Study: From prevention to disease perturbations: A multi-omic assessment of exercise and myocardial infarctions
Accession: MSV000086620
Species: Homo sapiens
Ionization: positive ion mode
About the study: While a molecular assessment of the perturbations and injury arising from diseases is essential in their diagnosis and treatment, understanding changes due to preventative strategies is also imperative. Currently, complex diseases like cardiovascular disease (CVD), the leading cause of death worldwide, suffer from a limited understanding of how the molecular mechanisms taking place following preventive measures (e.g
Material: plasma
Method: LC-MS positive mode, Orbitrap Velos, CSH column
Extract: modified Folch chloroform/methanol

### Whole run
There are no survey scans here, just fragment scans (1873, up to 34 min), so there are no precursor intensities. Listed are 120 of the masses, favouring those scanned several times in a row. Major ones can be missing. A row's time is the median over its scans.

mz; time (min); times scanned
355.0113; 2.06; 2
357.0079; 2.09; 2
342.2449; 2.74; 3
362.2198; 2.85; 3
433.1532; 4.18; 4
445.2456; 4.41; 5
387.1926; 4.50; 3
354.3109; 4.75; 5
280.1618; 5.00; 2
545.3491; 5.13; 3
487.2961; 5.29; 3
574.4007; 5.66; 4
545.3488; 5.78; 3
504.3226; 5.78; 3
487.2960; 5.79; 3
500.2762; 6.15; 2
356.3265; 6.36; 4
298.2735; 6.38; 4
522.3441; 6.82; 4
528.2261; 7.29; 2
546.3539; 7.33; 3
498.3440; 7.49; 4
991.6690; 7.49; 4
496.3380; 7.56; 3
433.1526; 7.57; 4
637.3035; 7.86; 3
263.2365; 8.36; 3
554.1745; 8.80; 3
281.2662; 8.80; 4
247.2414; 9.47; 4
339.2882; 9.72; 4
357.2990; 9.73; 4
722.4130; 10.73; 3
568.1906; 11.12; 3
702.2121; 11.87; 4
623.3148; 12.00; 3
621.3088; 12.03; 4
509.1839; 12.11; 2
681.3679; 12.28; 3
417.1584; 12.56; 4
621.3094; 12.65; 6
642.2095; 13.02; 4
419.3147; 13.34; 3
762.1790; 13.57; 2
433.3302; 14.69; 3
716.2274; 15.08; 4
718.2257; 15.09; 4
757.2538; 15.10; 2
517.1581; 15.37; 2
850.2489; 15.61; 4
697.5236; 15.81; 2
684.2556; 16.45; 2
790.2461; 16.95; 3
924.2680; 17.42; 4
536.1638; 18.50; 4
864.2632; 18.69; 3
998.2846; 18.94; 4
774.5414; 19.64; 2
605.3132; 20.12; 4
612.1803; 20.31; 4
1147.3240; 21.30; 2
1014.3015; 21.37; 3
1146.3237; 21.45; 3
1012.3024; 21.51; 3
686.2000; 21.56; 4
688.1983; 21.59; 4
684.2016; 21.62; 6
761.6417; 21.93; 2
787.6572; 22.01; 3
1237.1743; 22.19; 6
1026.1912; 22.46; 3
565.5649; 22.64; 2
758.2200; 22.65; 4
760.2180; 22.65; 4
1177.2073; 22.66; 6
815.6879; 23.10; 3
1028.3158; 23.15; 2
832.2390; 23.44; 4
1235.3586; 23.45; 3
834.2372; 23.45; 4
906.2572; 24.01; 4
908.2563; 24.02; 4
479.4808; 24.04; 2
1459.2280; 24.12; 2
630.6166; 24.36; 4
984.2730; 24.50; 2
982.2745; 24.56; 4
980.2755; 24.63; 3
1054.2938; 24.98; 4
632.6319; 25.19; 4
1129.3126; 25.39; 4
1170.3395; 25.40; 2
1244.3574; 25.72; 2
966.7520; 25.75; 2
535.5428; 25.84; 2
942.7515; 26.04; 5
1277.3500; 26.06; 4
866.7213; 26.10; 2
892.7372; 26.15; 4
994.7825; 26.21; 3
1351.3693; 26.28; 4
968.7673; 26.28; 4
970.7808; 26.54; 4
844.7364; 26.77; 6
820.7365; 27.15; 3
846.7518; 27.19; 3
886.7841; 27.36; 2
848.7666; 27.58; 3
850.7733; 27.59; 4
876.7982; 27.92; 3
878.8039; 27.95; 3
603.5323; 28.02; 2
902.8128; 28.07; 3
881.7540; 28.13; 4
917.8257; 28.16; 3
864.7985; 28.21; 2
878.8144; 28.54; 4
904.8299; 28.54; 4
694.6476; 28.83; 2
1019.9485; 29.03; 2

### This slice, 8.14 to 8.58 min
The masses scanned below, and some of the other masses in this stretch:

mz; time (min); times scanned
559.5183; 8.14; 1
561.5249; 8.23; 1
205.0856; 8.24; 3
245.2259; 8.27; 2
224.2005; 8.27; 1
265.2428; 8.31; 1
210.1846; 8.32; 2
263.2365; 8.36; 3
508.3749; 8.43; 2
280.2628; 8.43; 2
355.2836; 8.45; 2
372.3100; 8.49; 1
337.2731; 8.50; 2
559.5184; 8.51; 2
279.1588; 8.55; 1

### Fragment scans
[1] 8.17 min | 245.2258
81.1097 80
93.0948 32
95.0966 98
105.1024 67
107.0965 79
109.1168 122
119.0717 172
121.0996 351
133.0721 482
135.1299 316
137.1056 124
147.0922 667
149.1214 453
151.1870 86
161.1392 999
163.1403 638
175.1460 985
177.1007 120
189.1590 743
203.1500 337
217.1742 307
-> Best ion formula, uncertain: C18H29+. May be an in-source fragment. Much of the strong signal is not assigned to this ion.

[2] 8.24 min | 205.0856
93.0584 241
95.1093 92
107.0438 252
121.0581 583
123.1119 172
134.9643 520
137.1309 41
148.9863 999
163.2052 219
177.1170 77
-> Composition C12H13O3+; not identified further. This scan alone may not settle the call. Much of the strong signal is not assigned to this ion.

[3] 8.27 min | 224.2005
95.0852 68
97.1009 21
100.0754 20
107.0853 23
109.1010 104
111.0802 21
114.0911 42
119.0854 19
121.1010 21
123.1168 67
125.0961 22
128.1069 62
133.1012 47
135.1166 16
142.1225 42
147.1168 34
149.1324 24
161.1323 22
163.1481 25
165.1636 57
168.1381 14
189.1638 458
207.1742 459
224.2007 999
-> Tentatively the lipid FA 14:2 amide (C14H25NO, [M+H]+). Estimated probability 0.72.
Annotated peaks: 95.0852 C7H11+ (loss of C7H15NO); 97.1009 C7H13+ (loss of C7H13NO); 100.0754 C5H10NO+ (loss of C9H16); 107.0853 C8H11+ (loss of C6H15NO); 109.1010 C8H13+ (loss of C6H13NO); 111.0802 C7H11O+ (loss of C7H15N); 114.0911 C6H12NO+ (loss of C8H14); 119.0854 C9H11+; 121.1010 C9H13+ (loss of C5H13NO); 123.1168 C9H15+ (loss of C5H11NO); 125.0961 C8H13O+ (loss of C6H13N); 128.1069 C7H14NO+ (loss of C7H12); 142.1225 C8H16NO+ (loss of C6H10); 147.1168 C11H15+; 149.1324 C11H17+ (loss of C3H9NO); 161.1323 C12H17+; 163.1481 C12H19+ (loss of C2H7NO); 165.1636 C12H21+ (loss of C2H5NO); 189.1638 C14H21+ (loss of H2O + NH3); 207.1742 C14H23O+ (loss of NH3); 224.2007 C14H26NO+ (precursor)

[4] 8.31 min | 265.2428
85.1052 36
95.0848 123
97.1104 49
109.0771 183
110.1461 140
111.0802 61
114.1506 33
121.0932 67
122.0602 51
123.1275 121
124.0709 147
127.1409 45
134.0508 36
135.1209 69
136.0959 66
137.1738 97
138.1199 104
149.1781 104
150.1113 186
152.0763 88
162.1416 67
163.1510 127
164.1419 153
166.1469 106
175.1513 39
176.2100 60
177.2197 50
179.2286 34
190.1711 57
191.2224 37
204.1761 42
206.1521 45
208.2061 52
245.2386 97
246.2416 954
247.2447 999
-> Best ion formula, uncertain: C18H31O+. What was isolated is the M+2 isotope of that ion.

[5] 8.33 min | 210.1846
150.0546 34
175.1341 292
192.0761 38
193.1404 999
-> Composition C13H24NO+; not identified further. This scan alone may not settle the call. Much of the strong signal is not assigned to this ion.

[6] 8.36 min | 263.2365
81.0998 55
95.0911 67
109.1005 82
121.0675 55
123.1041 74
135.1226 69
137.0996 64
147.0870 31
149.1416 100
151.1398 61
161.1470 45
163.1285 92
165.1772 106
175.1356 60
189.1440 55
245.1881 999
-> Composition C18H31O+; not identified further. This scan alone may not settle the call. Much of the strong signal is not assigned to this ion.

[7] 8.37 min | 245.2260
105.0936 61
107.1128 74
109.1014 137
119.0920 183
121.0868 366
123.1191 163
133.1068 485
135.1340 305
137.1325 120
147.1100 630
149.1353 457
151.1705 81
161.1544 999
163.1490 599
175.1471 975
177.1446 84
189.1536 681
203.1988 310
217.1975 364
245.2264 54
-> Composition C18H29+; not identified further. May be an in-source fragment. Much of the strong signal is not assigned to this ion.

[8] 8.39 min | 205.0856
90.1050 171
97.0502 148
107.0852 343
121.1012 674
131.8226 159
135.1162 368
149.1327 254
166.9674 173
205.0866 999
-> Composition C12H13O3+; not identified further. This scan alone may not settle the call.

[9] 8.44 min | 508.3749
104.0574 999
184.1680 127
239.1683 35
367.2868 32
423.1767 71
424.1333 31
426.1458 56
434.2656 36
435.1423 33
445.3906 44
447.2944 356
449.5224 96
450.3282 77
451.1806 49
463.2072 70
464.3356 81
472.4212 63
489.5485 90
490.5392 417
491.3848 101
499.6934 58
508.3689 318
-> Best ion formula, uncertain: C26H55NO6P+. This scan alone may not settle the call. Much of the strong signal is not assigned to this ion.

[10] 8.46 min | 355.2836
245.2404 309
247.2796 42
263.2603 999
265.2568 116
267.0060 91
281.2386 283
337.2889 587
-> Composition C21H39O4+; not identified further. This scan alone may not settle the call. Much of the strong signal is not assigned to this ion.

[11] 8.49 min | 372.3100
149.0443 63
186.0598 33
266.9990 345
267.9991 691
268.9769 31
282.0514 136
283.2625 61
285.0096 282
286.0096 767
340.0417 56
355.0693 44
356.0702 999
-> Best ion formula, uncertain: C21H42NO4+. This scan alone may not settle the call. Much of the strong signal is not assigned to this ion.

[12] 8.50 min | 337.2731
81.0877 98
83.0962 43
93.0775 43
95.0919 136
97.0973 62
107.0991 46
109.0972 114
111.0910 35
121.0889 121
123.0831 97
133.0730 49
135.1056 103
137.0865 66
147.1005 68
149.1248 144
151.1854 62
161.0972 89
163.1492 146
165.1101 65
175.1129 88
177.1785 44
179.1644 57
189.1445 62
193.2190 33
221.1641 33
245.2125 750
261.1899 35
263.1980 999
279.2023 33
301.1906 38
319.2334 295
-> Best ion formula, uncertain: C21H37O3+. This scan alone may not settle the call.

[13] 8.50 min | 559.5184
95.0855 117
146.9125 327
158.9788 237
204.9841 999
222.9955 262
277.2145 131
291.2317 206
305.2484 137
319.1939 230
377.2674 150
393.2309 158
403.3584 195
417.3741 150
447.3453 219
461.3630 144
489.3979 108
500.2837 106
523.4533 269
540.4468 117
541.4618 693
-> Best ion formula, uncertain: C36H67N2O2+. This scan alone may not settle the call.

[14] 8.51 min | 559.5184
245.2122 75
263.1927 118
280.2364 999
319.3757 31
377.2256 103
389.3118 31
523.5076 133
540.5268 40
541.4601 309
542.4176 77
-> Best ion formula, uncertain: C36H67N2O2+. This scan alone may not settle the call. Much of the strong signal is not assigned to this ion.

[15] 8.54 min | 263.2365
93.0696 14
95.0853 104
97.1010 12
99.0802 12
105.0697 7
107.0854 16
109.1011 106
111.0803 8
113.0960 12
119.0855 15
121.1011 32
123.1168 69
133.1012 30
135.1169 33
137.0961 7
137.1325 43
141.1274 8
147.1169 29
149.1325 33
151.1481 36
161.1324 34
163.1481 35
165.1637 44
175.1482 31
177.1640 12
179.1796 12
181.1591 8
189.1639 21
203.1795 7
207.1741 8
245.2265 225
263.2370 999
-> Composition C18H31O+; not identified further. Estimated probability 1.00. Class: Fatty Acyls. May be an in-source fragment.
Annotated peaks: 93.0696 C7H9+ (loss of C11H22O); 95.0853 C7H11+ (loss of C11H20O); 97.1010 C7H13+ (loss of C11H18O); 99.0802 C6H11O+ (loss of C12H20); 107.0854 C8H11+ (loss of C10H20O); 109.1011 C8H13+ (loss of C10H18O); 113.0960 C7H13O+ (loss of C11H18); 119.0855 C9H11+ (loss of C9H20O); 121.1011 C9H13+ (loss of C9H18O); 123.1168 C9H15+ (loss of C9H16O); 133.1012 C10H13+ (loss of C8H18O); 135.1169 C10H15+ (loss of C8H16O); 137.1325 C10H17+ (loss of C8H14O); 147.1169 C11H15+ (loss of C7H16O); 149.1325 C11H17+ (loss of C7H14O); 151.1481 C11H19+ (loss of C7H12O); 161.1324 C12H17+ (loss of C6H14O); 163.1481 C12H19+ (loss of C6H12O); 165.1637 C12H21+ (loss of C6H10O); 175.1482 C13H19+ (loss of C5H12O); 177.1640 C13H21+ (loss of C5H10O); 179.1796 C13H23+ (loss of C5H8O); 189.1639 C14H21+ (loss of C4H10O); 245.2265 C18H29+ (loss of H2O); 263.2370 C18H31O+ (precursor)

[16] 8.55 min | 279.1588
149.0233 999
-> Ion C16H23O4+, likely [M+H]+ of C16H22O4; structure open. Estimated probability 0.99. Class: Benzene and substituted derivatives.
Annotated peaks: 149.0233 C8H5O3+ (loss of C8H18O)

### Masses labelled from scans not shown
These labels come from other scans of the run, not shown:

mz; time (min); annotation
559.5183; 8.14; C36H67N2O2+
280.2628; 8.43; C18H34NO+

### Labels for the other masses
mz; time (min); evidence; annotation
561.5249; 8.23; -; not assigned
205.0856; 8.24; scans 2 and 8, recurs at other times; probably C12H13O3+ (the spectrum may be mixed) (perhaps background, or a peak's tail)
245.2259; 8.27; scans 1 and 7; tentatively C18H29+ (the spectrum may be mixed)
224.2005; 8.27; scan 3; tentatively FA 14:2 amide, C14H25NO [M+H]+
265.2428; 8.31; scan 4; perhaps an isotope peak of C18H31O+
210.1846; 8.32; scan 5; probably C13H24NO+ (the spectrum may be mixed)
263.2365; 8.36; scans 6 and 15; probably C18H31O+ (the spectrum may be mixed)
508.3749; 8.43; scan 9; tentatively C26H55NO6P+ (the spectrum may be mixed)
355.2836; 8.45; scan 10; probably C21H39O4+ (the spectrum may be mixed)
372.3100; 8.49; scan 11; tentatively C21H42NO4+ (the spectrum may be mixed)
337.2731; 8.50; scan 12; tentatively C21H37O3+
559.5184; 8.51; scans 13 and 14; tentatively C36H67N2O2+
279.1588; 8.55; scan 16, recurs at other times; probably C16H22O4 [M+H]+ (perhaps background, or a peak's tail)